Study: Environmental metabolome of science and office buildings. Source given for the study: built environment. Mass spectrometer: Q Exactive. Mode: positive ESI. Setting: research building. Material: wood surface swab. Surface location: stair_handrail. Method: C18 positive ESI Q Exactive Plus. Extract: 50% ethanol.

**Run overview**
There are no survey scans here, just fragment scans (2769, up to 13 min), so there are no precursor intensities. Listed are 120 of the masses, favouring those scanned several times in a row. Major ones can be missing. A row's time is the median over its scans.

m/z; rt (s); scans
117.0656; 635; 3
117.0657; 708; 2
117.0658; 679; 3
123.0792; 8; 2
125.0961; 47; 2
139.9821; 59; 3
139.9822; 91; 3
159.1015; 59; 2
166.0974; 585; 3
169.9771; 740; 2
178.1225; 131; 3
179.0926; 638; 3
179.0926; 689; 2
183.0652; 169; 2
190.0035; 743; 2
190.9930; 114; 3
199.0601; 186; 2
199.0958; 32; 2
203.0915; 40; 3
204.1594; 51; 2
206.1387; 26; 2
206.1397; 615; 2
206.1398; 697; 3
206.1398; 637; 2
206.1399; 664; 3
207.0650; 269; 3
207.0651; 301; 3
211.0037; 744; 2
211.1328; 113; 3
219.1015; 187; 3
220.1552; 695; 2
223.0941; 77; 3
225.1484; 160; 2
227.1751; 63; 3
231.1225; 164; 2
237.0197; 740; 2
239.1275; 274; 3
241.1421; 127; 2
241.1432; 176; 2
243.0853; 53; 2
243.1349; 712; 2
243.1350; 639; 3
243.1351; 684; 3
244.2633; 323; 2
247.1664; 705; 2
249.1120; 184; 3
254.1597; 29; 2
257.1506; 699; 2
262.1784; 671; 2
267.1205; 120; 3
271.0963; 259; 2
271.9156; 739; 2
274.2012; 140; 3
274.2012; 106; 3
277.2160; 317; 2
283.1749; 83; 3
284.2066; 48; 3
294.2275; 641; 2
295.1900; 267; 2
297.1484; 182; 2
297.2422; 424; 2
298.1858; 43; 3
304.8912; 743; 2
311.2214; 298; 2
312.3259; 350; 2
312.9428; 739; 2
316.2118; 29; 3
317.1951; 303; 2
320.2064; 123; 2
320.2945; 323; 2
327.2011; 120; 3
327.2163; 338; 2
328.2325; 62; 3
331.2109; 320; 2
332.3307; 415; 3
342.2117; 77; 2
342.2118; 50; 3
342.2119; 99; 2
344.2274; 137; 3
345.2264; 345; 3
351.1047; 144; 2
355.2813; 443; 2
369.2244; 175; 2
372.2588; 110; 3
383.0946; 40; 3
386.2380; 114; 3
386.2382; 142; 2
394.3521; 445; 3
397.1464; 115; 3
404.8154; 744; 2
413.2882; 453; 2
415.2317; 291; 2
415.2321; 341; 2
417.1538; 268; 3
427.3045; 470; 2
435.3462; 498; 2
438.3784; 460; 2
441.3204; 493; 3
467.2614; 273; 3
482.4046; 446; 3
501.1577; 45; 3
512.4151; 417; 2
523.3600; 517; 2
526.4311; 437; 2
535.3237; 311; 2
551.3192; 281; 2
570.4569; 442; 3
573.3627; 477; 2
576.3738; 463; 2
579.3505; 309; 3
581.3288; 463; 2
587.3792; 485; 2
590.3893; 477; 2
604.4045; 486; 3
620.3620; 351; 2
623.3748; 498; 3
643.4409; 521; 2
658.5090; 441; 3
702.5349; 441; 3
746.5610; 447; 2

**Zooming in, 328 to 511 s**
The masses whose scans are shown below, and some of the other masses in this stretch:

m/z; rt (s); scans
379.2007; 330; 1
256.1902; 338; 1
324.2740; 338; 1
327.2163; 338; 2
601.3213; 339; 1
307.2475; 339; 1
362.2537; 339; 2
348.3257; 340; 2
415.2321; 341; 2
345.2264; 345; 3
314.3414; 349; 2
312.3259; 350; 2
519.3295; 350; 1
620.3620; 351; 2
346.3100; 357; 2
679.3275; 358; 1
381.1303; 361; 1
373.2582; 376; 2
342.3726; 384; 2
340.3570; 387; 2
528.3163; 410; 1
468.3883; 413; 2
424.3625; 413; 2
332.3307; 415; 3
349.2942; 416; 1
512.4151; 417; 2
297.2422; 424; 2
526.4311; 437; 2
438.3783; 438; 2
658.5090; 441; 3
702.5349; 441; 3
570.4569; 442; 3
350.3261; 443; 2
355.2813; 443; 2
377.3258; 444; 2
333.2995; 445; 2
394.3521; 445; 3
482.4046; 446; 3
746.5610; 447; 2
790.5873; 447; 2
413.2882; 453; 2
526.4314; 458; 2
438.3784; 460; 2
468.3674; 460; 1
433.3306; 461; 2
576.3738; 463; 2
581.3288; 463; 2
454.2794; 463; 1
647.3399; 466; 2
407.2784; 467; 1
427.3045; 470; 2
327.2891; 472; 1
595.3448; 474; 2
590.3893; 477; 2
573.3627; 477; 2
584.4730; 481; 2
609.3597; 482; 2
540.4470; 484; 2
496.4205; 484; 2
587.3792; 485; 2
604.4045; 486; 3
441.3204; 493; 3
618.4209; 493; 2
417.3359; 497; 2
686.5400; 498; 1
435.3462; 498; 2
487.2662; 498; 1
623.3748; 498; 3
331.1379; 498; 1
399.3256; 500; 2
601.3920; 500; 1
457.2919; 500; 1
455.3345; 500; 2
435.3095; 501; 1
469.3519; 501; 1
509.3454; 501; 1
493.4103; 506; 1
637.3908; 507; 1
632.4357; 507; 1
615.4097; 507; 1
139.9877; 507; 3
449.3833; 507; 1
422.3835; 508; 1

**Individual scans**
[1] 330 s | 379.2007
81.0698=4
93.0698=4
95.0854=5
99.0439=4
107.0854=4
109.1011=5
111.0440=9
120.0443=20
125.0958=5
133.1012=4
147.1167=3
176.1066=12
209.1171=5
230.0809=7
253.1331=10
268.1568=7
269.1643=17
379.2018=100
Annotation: Ion C23H27N2O3+, likely [M+H]+ of C23H26N2O3; structure open. This scan alone may not settle the call. (p = 0.75).
Peak formulas, by exact mass: 81.0698 = C6H9+; 93.0698 = C7H9+; 95.0854 = C7H11+; 99.0439 = C5H7O2+; 107.0854 = C8H11+; 109.1011 = C8H13+; 111.0440 = C6H7O2+; 120.0443 = C7H6NO+; 125.0958 = C8H13O+; 133.1012 = C10H13+; 147.1167 = C11H15+; 176.1066 = C11H14NO+; 209.1171 = C12H17O3+; 230.0809 = C13H12NO3+; 253.1331 = C16H17N2O+; 268.1568 = C17H20N2O+•; 269.1643 = C17H21N2O+; 379.2018 = C23H27N2O3+ (precursor)

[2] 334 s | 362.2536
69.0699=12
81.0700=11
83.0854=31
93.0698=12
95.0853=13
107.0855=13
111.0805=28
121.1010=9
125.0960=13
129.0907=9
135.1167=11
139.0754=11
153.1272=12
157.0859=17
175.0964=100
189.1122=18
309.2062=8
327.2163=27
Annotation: Ion C18H36NO6+, likely [M+NH4]+ of C18H32O6; structure open. (p = 0.99).
Peak formulas, by exact mass: 69.0699 = C5H9+; 81.0700 = C6H9+; 83.0854 = C6H11+; 93.0698 = C7H9+; 95.0853 = C7H11+; 107.0855 = C8H11+; 111.0805 = C7H11O+; 121.1010 = C9H13+; 125.0960 = C8H13O+; 129.0907 = C7H13O2+; 135.1167 = C10H15+; 139.0754 = C8H11O2+; 153.1272 = C10H17O+; 157.0859 = C8H13O3+; 175.0964 = C8H15O4+; 189.1122 = C9H17O4+; 309.2062 = C18H29O4+; 327.2163 = C18H31O5+

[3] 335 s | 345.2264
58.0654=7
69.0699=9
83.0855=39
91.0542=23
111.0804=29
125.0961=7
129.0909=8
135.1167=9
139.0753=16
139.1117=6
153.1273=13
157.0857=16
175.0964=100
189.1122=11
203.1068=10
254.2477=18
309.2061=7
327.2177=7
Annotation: Ion C18H33O6+, likely [M+H]+ of C18H32O6; structure open. (p = 0.97).
Possible structures for C18H32O6 [M+H]+ (probability): O=C(O)CCCCCCCCCOC(=O)CCCCCCC(=O)O (in silico): 0.10; not listed: 0.90
Peak formulas, by exact mass: 69.0699 = C5H9+; 83.0855 = C6H11+; 91.0542 = C7H7+; 111.0804 = C7H11O+; 125.0961 = C8H13O+; 129.0909 = C7H13O2+; 135.1167 = C10H15+; 139.0753 = C8H11O2+; 139.1117 = C9H15O+; 153.1273 = C10H17O+; 157.0857 = C8H13O3+; 175.0964 = C8H15O4+; 189.1122 = C9H17O4+; 309.2061 = C18H29O4+

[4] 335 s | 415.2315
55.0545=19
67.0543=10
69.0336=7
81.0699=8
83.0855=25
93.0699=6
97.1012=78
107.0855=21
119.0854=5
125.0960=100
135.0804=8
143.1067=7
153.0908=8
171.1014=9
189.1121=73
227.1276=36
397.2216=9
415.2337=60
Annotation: Composition C21H35O8+; not identified further. (p = 0.94).
Peak formulas, by exact mass: 55.0545 = C4H7+; 67.0543 = C5H7+; 69.0336 = C4H5O+; 81.0699 = C6H9+; 83.0855 = C6H11+; 93.0699 = C7H9+; 97.1012 = C7H13+; 107.0855 = C8H11+; 119.0854 = C9H11+; 125.0960 = C8H13O+; 135.0804 = C9H11O+; 143.1067 = C8H15O2+; 153.0908 = C9H13O2+; 171.1014 = C9H15O3+; 189.1121 = C9H17O4+; 227.1276 = C12H19O4+; 397.2216 = C21H33O7+; 415.2337 = C21H35O8+ (precursor)

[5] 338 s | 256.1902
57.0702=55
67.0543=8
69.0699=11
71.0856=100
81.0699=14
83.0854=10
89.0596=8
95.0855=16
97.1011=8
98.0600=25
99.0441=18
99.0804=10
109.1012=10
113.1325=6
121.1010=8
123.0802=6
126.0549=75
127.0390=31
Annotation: Composition C14H26NO3+; not identified further. (p = 1.00).
Peak formulas, by exact mass: 57.0702 = C4H9+; 67.0543 = C5H7+; 69.0699 = C5H9+; 71.0856 = C5H11+; 81.0699 = C6H9+; 83.0854 = C6H11+; 95.0855 = C7H11+; 97.1011 = C7H13+; 98.0600 = C5H8NO+; 99.0441 = C5H7O2+; 99.0804 = C6H11O+; 109.1012 = C8H13+; 113.1325 = C8H17+; 121.1010 = C9H13+; 123.0802 = C8H11O+; 126.0549 = C6H8NO2+; 127.0390 = C6H7O3+

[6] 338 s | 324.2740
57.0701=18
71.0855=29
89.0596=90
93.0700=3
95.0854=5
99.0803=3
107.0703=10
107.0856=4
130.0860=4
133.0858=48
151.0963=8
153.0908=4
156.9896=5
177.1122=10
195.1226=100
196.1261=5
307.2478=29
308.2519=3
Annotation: Tentatively CCCCCCCCOCCOCCOCCOCCO (C16H34O5, [M+NH4]+). (p = 0.65). Likely class: Organooxygen compounds.
Possible structures for C16H34O5 [M+NH4]+ (probability): CCCCCCCCOCCOCCOCCOCCO: 0.65; not listed: 0.35
Peak formulas, by exact mass: 57.0701 = C4H9+; 71.0855 = C5H11+; 89.0596 = C4H9O2+; 95.0854 = C7H11+; 107.0703 = C4H11O3+; 107.0856 = C8H11+; 133.0858 = C6H13O3+; 151.0963 = C6H15O4+; 153.0908 = C9H13O2+; 177.1122 = C8H17O4+; 195.1226 = C8H19O5+; 307.2478 = C16H35O5+

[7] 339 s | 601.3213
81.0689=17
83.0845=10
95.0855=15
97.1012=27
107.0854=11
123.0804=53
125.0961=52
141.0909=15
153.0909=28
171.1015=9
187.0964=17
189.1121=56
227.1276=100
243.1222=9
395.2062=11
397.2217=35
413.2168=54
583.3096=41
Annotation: Ion C30H49O12+, likely [M+H]+ of C30H48O12; structure open. (p = 0.93).
Peak formulas, by exact mass: 81.0689 = C6H9+; 83.0845 = C6H11+; 95.0855 = C7H11+; 97.1012 = C7H13+; 107.0854 = C8H11+; 123.0804 = C8H11O+; 125.0961 = C8H13O+; 141.0909 = C8H13O2+; 153.0909 = C9H13O2+; 171.1015 = C9H15O3+; 187.0964 = C9H15O4+; 189.1121 = C9H17O4+; 227.1276 = C12H19O4+; 243.1222 = C12H19O5+; 395.2062 = C21H31O7+; 397.2217 = C21H33O7+; 413.2168 = C21H33O8+; 583.3096 = C30H47O11+

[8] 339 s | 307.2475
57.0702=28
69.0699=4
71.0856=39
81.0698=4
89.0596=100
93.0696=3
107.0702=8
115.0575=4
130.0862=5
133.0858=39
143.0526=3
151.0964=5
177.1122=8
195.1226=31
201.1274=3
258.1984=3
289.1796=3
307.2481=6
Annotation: Comes out with scan 6, and the two masses fit one molecule, C16H34O5, as [M+NH4]+ there and [M+H]+ here. That would make the ion C16H35O5+.
Possible structures for C16H34O5 [M+H]+ (probability): CCCCCCCCOCCOCCOCCOCCO: 0.43; 2-[2-[2-[2-(3-methylheptoxy)ethoxy]ethoxy]ethoxy]ethanol, CCCCC(C)CCOCCOCCOCCOCCO: 0.03; 2-[2-[2-[2-(2-methylheptoxy)ethoxy]ethoxy]ethoxy]ethanol, CCCCCC(C)COCCOCCOCCOCCO: 0.03; not listed: 0.51
Peak formulas, by exact mass: 57.0702 = C4H9+; 71.0856 = C5H11+; 89.0596 = C4H9O2+; 107.0702 = C4H11O3+; 133.0858 = C6H13O3+; 151.0964 = C6H15O4+; 177.1122 = C8H17O4+; 195.1226 = C8H19O5+; 307.2481 = C16H35O5+ (precursor)

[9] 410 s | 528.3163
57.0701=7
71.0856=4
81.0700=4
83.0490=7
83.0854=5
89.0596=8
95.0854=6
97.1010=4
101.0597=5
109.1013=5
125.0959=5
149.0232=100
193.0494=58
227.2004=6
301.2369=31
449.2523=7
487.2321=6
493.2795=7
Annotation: Ion formula probably C27H46NO9+. (p = 0.83).
Peak formulas, by exact mass: 57.0701 = C4H9+; 71.0856 = C5H11+; 81.0700 = C6H9+; 83.0490 = C5H7O+; 83.0854 = C6H11+; 89.0596 = C4H9O2+; 95.0854 = C7H11+; 97.1010 = C7H13+; 101.0597 = C5H9O2+; 109.1013 = C8H13+; 125.0959 = C8H13O+; 149.0232 = C8H5O3+; 193.0494 = C10H9O4+; 227.2004 = C14H27O2+; 301.2369 = C17H33O4+; 449.2523 = C25H37O7+; 493.2795 = C27H41O8+

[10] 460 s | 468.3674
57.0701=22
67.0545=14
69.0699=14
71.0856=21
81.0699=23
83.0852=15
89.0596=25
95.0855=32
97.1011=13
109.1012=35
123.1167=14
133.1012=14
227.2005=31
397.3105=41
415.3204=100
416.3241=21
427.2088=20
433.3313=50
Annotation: Ion C27H50NO5+, likely [M+NH4]+ of C27H46O5; structure open. (p = 0.98).
Peak formulas, by exact mass: 57.0701 = C4H9+; 67.0545 = C5H7+; 69.0699 = C5H9+; 71.0856 = C5H11+; 81.0699 = C6H9+; 83.0852 = C6H11+; 95.0855 = C7H11+; 97.1011 = C7H13+; 109.1012 = C8H13+; 123.1167 = C9H15+; 133.1012 = C10H13+; 227.2005 = C14H27O2+; 397.3105 = C27H41O2+; 415.3204 = C27H43O3+; 433.3313 = C27H45O4+

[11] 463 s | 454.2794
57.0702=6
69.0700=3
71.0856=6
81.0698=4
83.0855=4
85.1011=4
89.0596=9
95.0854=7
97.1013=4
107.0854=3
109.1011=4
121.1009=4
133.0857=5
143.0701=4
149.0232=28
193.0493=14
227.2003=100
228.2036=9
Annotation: Ion C24H40NO7+, likely [M+NH4]+ of C24H36O7; structure open. (p = 0.99).
Peak formulas, by exact mass: 57.0702 = C4H9+; 71.0856 = C5H11+; 81.0698 = C6H9+; 83.0855 = C6H11+; 95.0854 = C7H11+; 109.1011 = C8H13+; 121.1009 = C9H13+; 149.0232 = C8H5O3+; 193.0493 = C10H9O4+; 227.2003 = C14H27O2+

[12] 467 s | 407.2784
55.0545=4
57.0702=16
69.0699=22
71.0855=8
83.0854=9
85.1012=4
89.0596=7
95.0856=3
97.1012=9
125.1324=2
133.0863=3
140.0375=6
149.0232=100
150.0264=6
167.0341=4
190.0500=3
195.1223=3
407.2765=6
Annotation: Ion C24H39O5+, likely [M+H]+ of C24H38O5; structure open. (p = 0.93).
Peak formulas, by exact mass: 55.0545 = C4H7+; 57.0702 = C4H9+; 69.0699 = C5H9+; 71.0855 = C5H11+; 83.0854 = C6H11+; 85.1012 = C6H13+; 97.1012 = C7H13+; 149.0232 = C8H5O3+; 407.2765 = C24H39O5+ (precursor)

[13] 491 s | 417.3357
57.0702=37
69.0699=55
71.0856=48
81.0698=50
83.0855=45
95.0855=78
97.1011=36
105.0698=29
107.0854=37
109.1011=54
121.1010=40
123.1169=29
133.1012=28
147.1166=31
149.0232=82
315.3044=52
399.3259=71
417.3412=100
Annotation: Level 3: related to the [M+H-H2O]+ ion of 22R-hydroxycholesterol (LMST01010086), CC(C)CCC(O)C(C)C1CCC2C3CC=C4CC(O)CCC4(C)C3CCC12C, with +O2 (+31.9898 Da). That gives C27H45O3+. The link is tentative.
Peak formulas, by exact mass: 57.0702 = C4H9+; 69.0699 = C5H9+; 71.0856 = C5H11+; 81.0698 = C6H9+; 83.0855 = C6H11+; 95.0855 = C7H11+; 97.1011 = C7H13+; 105.0698 = C8H9+; 107.0854 = C8H11+; 109.1011 = C8H13+; 121.1010 = C9H13+; 123.1169 = C9H15+; 133.1012 = C10H13+; 147.1166 = C11H15+; 399.3259 = C27H43O2+

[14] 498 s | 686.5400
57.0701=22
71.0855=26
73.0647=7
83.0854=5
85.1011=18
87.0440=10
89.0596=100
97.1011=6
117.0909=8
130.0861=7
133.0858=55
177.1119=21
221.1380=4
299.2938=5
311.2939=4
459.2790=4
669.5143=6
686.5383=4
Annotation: Tentatively CCCCCCCCCCCCCCCOCCOCCOCCOCCOCCOCCOCCOCCOCCOCCO or a related isomer (C35H72O11, [M+NH4]+). (p = 0.52).
Possible structures for C35H72O11 [M+NH4]+ (probability): CCCCCCCCCCCCCCCOCCOCCOCCOCCOCCOCCOCCOCCOCCOCCO: 0.40; not listed: 0.60
Peak formulas, by exact mass: 57.0701 = C4H9+; 71.0855 = C5H11+; 73.0647 = C4H9O+; 83.0854 = C6H11+; 85.1011 = C6H13+; 87.0440 = C4H7O2+; 89.0596 = C4H9O2+; 97.1011 = C7H13+; 117.0909 = C6H13O2+; 133.0858 = C6H13O3+; 177.1119 = C8H17O4+; 221.1380 = C10H21O5+; 299.2938 = C19H39O2+; 311.2939 = C20H39O2+; 669.5143 = C35H73O11+; 686.5383 = C35H76NO11+ (precursor)

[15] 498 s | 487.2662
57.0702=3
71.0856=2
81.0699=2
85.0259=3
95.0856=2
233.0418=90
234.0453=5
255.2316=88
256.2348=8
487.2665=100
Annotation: Formula candidates: C26H40NaO7+, score 0.60. The first would be C26H40O7 as [M+Na]+. If C26H40NaO7+: fragment formulas: 255.2316 C16H31O2+, 233.0418 C10H10NaO5+. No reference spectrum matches.

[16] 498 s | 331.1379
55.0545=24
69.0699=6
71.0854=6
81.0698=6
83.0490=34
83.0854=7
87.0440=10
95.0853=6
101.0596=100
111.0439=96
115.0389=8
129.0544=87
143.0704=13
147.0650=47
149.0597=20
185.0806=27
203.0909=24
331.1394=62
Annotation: Ion formula probably C15H23O8+. (p = 0.59).
Peak formulas, by exact mass: 55.0545 = C4H7+; 69.0699 = C5H9+; 71.0854 = C5H11+; 81.0698 = C6H9+; 83.0490 = C5H7O+; 83.0854 = C6H11+; 87.0440 = C4H7O2+; 95.0853 = C7H11+; 101.0596 = C5H9O2+; 111.0439 = C6H7O2+; 115.0389 = C5H7O3+; 129.0544 = C6H9O3+; 143.0704 = C7H11O3+; 147.0650 = C6H11O4+; 149.0597 = C9H9O2+; 185.0806 = C9H13O4+; 203.0909 = C9H15O5+; 331.1394 = C15H23O8+ (precursor)

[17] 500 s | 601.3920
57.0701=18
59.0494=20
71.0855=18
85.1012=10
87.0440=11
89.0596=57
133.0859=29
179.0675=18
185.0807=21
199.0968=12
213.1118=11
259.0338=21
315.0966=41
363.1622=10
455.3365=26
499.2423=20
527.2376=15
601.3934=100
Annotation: Small ions: 133.0859 C6H13O3+, 89.0596 C4H9O2+, 87.0440 C4H7O2+, 85.1012 C6H13+, 71.0855 C5H11+, 59.0494 C3H7O+, 57.0701 C4H9+. No confident formula. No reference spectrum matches.

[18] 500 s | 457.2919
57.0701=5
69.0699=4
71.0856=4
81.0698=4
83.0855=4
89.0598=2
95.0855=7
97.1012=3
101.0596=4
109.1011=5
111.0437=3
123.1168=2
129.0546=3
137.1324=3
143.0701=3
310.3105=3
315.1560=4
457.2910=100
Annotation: Ion formula probably C26H42NaO5+. This ion alone may not settle the call. (p = 0.78).
Peak formulas, by exact mass: 57.0701 = C4H9+; 69.0699 = C5H9+; 71.0856 = C5H11+; 81.0698 = C6H9+; 83.0855 = C6H11+; 95.0855 = C7H11+; 97.1012 = C7H13+; 101.0596 = C5H9O2+; 109.1011 = C8H13+; 111.0437 = C6H7O2+; 123.1168 = C9H15+; 129.0546 = C6H9O3+; 137.1324 = C10H17+; 143.0701 = C7H11O3+; 315.1560 = C17H24NaO4+; 457.2910 = C26H42NaO5+ (precursor)

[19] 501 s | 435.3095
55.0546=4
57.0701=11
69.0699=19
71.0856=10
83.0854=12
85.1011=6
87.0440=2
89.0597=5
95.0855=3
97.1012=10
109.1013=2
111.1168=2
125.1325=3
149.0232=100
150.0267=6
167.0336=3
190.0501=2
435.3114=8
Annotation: Ion C26H43O5+, likely [M+H]+ of C26H42O5; structure open. This scan alone may not settle the call. (p = 0.72).
Peak formulas, by exact mass: 57.0701 = C4H9+; 69.0699 = C5H9+; 71.0856 = C5H11+; 83.0854 = C6H11+; 85.1011 = C6H13+; 97.1012 = C7H13+; 149.0232 = C8H5O3+; 435.3114 = C26H43O5+ (precursor)

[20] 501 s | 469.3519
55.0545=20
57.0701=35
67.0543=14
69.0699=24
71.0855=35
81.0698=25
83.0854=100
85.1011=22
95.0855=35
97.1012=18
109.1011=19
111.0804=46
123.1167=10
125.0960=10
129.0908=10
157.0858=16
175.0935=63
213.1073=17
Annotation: Ion formula probably C27H49O6+. (p = 0.88).
Peak formulas, by exact mass: 55.0545 = C4H7+; 57.0701 = C4H9+; 67.0543 = C5H7+; 69.0699 = C5H9+; 71.0855 = C5H11+; 81.0698 = C6H9+; 83.0854 = C6H11+; 85.1011 = C6H13+; 95.0855 = C7H11+; 97.1012 = C7H13+; 109.1011 = C8H13+; 111.0804 = C7H11O+; 123.1167 = C9H15+; 125.0960 = C8H13O+; 129.0908 = C7H13O2+; 157.0858 = C8H13O3+

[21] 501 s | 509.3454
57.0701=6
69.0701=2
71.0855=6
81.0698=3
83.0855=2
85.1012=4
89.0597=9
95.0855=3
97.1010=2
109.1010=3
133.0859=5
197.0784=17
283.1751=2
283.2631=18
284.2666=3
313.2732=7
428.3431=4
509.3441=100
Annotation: Ion C27H50NaO7+, likely [M+Na]+ of C27H50O7; structure open. (p = 0.89).
Peak formulas, by exact mass: 57.0701 = C4H9+; 69.0701 = C5H9+; 71.0855 = C5H11+; 81.0698 = C6H9+; 83.0855 = C6H11+; 85.1012 = C6H13+; 95.0855 = C7H11+; 97.1010 = C7H13+; 109.1010 = C8H13+; 197.0784 = C8H14NaO4+; 283.1751 = C12H27O7+; 283.2631 = C18H35O2+; 313.2732 = C19H37O3+; 509.3441 = C27H50NaO7+ (precursor)

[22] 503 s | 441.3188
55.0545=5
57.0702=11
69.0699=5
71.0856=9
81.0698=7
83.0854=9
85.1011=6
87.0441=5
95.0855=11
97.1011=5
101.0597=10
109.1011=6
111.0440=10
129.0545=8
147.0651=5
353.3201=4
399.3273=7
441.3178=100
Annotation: Small ions: 147.0651 C6H11O4+, 129.0545 C6H9O3+, 111.0440 C6H7O2+, 109.1011 C8H13+, 101.0597 C5H9O2+, 97.1011 C7H13+, 95.0855 C7H11+, 87.0441 C4H7O2+, 85.1011 C6H13+, 83.0854 C6H11+, 81.0698 C6H9+, 71.0856 C5H11+, 69.0699 C5H9+, 57.0702 C4H9+, 55.0545 C4H7+. No confident formula. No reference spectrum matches.

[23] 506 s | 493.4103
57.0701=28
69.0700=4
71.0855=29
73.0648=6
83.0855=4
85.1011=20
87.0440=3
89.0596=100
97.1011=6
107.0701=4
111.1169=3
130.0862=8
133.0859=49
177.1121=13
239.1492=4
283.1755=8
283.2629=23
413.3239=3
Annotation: Tentatively CCCCCCCCCCCCCCCOCCOCCOCCOCCOCCOCCO or a related isomer (C27H56O7, [M+H]+). (p = 0.54).
Peak formulas, by exact mass: 57.0701 = C4H9+; 71.0855 = C5H11+; 73.0648 = C4H9O+; 85.1011 = C6H13+; 97.1011 = C7H13+; 283.1755 = C12H27O7+

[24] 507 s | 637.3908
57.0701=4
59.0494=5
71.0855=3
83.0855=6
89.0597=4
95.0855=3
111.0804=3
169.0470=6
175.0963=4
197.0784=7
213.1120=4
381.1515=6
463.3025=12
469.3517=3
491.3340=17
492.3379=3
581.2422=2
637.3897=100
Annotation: Ion formula probably C33H58NaO10+. (p = 0.65).
Peak formulas, by exact mass: 57.0701 = C4H9+; 59.0494 = C3H7O+; 71.0855 = C5H11+; 83.0855 = C6H11+; 89.0597 = C4H9O2+; 95.0855 = C7H11+; 111.0804 = C7H11O+; 169.0470 = C6H10NaO4+; 175.0963 = C8H15O4+; 197.0784 = C8H14NaO4+; 213.1120 = C11H17O4+; 381.1515 = C17H26NaO8+; 463.3025 = C25H44NaO6+; 469.3517 = C27H49O6+; 491.3340 = C27H48NaO6+; 637.3897 = C33H58NaO10+ (precursor)

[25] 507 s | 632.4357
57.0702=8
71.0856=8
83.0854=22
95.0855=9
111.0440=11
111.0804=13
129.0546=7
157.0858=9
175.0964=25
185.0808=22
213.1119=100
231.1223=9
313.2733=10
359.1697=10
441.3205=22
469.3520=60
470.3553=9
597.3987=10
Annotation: Ion formula probably C33H62NO10+. (p = 0.56).
Peak formulas, by exact mass: 57.0702 = C4H9+; 71.0856 = C5H11+; 83.0854 = C6H11+; 95.0855 = C7H11+; 111.0440 = C6H7O2+; 111.0804 = C7H11O+; 129.0546 = C6H9O3+; 157.0858 = C8H13O3+; 175.0964 = C8H15O4+; 185.0808 = C9H13O4+; 213.1119 = C11H17O4+; 231.1223 = C11H19O5+; 313.2733 = C19H37O3+; 359.1697 = C17H27O8+; 441.3205 = C25H45O6+; 469.3520 = C27H49O6+; 597.3987 = C33H57O9+

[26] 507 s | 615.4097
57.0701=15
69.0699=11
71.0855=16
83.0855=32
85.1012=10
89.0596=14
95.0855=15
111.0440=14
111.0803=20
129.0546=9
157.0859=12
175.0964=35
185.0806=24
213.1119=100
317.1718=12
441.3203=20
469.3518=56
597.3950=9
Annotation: Ion formula probably C33H59O10+.
Peak formulas, by exact mass: 57.0701 = C4H9+; 69.0699 = C5H9+; 71.0855 = C5H11+; 83.0855 = C6H11+; 85.1012 = C6H13+; 89.0596 = C4H9O2+; 95.0855 = C7H11+; 111.0440 = C6H7O2+; 111.0803 = C7H11O+; 129.0546 = C6H9O3+; 157.0859 = C8H13O3+; 175.0964 = C8H15O4+; 185.0806 = C9H13O4+; 213.1119 = C11H17O4+; 441.3203 = C25H45O6+; 469.3518 = C27H49O6+

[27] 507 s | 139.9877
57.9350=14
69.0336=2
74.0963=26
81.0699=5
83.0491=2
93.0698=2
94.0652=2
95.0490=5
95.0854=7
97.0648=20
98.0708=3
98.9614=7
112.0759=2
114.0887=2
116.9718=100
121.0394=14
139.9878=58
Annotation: Likely inorganic or metal-containing ion. This scan alone may not settle the call. (p = 0.78)

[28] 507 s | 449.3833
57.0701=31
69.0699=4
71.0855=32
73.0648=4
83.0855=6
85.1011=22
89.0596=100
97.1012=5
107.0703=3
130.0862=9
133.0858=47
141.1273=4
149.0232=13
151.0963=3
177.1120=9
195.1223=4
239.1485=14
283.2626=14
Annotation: Tentatively CCCCCCCCCCCCCCCOCCOCCOCCOCCOCCO or a related isomer (C25H52O6, [M+H]+). (p = 0.62).
Peak formulas, by exact mass: 57.0701 = C4H9+; 71.0855 = C5H11+; 73.0648 = C4H9O+; 83.0855 = C6H11+; 85.1011 = C6H13+; 97.1012 = C7H13+; 239.1485 = C10H23O6+

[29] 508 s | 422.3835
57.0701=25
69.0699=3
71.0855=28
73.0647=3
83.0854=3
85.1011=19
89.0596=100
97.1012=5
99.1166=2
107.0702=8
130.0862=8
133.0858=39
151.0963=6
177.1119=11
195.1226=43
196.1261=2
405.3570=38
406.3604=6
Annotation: [M+NH4]+ of C23H48O5; probably 2-[2-[2-(2-pentadecoxyethoxy)ethoxy]ethoxy]ethanol, CCCCCCCCCCCCCCCOCCOCCOCCOCCO or a near isomer. (p = 0.70). Likely class: Organooxygen compounds.
Peak formulas, by exact mass: 57.0701 = C4H9+; 71.0855 = C5H11+; 85.1011 = C6H13+; 97.1012 = C7H13+; 107.0702 = C4H11O3+; 151.0963 = C6H15O4+; 195.1226 = C8H19O5+; 405.3570 = C23H49O5+

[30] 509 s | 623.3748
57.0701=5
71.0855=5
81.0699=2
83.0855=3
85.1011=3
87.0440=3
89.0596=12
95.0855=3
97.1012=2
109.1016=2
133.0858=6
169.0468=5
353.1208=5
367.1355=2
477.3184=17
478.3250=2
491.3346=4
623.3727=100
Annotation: Small ions: 133.0858 C6H13O3+, 109.1016 C8H13+, 97.1012 C7H13+, 95.0855 C7H11+, 89.0596 C4H9O2+, 87.0440 C4H7O2+, 85.1011 C6H13+, 83.0855 C6H11+, 81.0699 C6H9+, 71.0855 C5H11+, 57.0701 C4H9+. Formula candidates: C32H56NaO10+, score 0.14. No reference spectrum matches.

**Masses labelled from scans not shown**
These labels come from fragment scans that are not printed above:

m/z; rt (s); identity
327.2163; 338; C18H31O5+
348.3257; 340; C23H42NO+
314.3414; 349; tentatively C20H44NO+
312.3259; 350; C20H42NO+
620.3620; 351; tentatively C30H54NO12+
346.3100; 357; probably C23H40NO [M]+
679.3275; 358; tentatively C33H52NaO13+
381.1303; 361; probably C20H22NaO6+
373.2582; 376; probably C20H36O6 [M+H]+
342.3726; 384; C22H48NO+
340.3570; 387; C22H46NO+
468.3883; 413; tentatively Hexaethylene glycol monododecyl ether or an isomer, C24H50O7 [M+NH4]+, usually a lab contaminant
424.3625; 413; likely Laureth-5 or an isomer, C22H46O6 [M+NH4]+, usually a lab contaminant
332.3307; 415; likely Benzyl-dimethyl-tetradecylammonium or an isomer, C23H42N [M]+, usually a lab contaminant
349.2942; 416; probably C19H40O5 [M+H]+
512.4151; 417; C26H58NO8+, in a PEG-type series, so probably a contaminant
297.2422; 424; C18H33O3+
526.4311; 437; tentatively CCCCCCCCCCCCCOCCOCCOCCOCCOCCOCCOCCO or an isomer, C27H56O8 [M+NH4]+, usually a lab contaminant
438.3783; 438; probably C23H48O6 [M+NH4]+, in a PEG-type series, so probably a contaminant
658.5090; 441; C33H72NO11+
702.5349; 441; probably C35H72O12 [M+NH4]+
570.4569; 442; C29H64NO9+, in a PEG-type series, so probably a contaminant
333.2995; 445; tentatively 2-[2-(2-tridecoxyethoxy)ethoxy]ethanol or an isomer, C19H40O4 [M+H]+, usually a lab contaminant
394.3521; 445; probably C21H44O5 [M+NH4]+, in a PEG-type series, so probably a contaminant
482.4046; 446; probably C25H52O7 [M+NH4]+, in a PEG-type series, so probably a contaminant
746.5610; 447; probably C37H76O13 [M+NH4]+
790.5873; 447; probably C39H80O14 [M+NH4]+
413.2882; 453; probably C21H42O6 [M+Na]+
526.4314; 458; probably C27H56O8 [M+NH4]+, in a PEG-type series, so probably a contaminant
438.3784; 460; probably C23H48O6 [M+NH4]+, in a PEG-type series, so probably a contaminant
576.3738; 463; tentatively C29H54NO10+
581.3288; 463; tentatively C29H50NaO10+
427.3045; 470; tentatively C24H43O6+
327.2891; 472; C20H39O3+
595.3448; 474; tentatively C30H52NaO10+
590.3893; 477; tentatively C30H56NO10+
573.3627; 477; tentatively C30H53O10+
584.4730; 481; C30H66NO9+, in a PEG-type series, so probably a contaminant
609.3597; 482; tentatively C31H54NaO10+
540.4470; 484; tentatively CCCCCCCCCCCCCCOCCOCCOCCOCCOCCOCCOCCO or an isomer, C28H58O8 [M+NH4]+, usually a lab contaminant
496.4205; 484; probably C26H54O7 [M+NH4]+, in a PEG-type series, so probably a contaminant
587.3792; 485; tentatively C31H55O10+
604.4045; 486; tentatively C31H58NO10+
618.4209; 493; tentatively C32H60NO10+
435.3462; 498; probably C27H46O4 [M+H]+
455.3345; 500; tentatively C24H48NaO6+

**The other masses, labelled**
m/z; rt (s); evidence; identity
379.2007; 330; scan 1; probably C23H26N2O3 [M+H]+
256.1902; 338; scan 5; C14H26NO3+
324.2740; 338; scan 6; tentatively CCCCCCCCOCCOCCOCCOCCO, C16H34O5 [M+NH4]+, usually a lab contaminant
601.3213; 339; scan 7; probably C30H48O12 [M+H]+
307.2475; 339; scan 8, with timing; probably [M+H]+ of the molecule that gives 324.2740 (tentatively CCCCCCCCOCCOCCOCCOCCO), usually a lab contaminant
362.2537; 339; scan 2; probably C18H32O6 [M+NH4]+
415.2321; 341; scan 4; C21H35O8+
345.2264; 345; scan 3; probably C18H32O6 [M+H]+
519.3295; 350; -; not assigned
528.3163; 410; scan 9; tentatively C27H46NO9+
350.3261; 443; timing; probably [M+NH4]+ of the molecule that gives 333.2995 (tentatively 2-[2-(2-tridecoxyethoxy)ethoxy]ethanol or an isomer), usually a lab contaminant
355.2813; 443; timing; probably [M+Na]+ of the molecule that gives 333.2995 (tentatively 2-[2-(2-tridecoxyethoxy)ethoxy]ethanol or an isomer), usually a lab contaminant
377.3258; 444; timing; probably [M+H]+ of the molecule that gives 394.3521 (C21H44O5), in a PEG-type series, so probably a contaminant
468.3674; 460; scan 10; probably C27H46O5 [M+NH4]+
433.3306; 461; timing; probably [M+H-H2O]+ of the molecule that gives 468.3674 (C27H46O5)
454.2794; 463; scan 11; probably C24H36O7 [M+NH4]+
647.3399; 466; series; probably an ethoxylated polymer, one of a series 44.026 Da apart in neutral mass
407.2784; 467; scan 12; probably C24H38O5 [M+H]+
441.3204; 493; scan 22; not assigned
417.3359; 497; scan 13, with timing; probably [M+H-H2O]+ of the molecule that gives 435.3462 (C27H46O4)
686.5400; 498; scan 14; tentatively CCCCCCCCCCCCCCCOCCOCCOCCOCCOCCOCCOCCOCCOCCOCCO or an isomer, C35H72O11 [M+NH4]+, usually a lab contaminant
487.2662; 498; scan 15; not assigned
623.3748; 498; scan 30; not assigned
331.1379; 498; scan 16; tentatively C15H23O8+
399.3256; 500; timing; probably [M+H-2H2O]+ of the molecule that gives 435.3462 (C27H46O4)
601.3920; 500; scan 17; not assigned
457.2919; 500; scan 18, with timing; probably [M+Na]+ of the molecule that gives 435.3095 (C26H42O5)
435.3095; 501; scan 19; probably C26H42O5 [M+H]+
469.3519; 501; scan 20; tentatively C27H49O6+
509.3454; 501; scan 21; probably C27H50O7 [M+Na]+
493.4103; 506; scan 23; tentatively CCCCCCCCCCCCCCCOCCOCCOCCOCCOCCOCCO or an isomer, C27H56O7 [M+H]+, usually a lab contaminant
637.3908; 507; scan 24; tentatively C33H58NaO10+
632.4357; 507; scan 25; tentatively C33H62NO10+
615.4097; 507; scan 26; tentatively C33H59O10+
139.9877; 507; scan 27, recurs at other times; probably an inorganic or metal-containing ion (perhaps background, or a peak's tail)
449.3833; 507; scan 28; tentatively CCCCCCCCCCCCCCCOCCOCCOCCOCCOCCO or an isomer, C25H52O6 [M+H]+, usually a lab contaminant
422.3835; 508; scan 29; likely 2-[2-[2-(2-pentadecoxyethoxy)ethoxy]ethoxy]ethanol or an isomer, C23H48O5 [M+NH4]+, usually a lab contaminant

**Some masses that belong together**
- At 338 s, 2 masses probably come from one molecule, tentatively CCCCCCCCOCCOCCOCCOCCO (C16H34O5), usually a lab contaminant: 324.2740 [M+NH4]+ and 307.2475 [M+H]+.
- At 445 s, 3 masses probably come from one molecule, tentatively 2-[2-(2-tridecoxyethoxy)ethoxy]ethanol or an isomer (C19H40O4), usually a lab contaminant: 333.2995 [M+H]+, 355.2813 [M+Na]+ and 350.3261 [M+NH4]+.
- At 445 s, 2 masses probably come from one molecule, C21H44O5, in a PEG-type series, so probably a contaminant: 394.3521 [M+NH4]+ and 377.3258 [M+H]+.
- At 460 s, 2 masses probably come from one molecule, C27H46O5: 468.3674 [M+NH4]+ and 433.3306 [M+H-H2O]+.
- At 498 s, 3 masses probably come from one molecule, C27H46O4: 435.3462 [M+H]+, 417.3359 [M+H-H2O]+ and 399.3256 [M+H-2H2O]+.
- At 501 s, 2 masses probably come from one molecule, C26H42O5: 435.3095 [M+H]+ and 457.2919 [M+Na]+.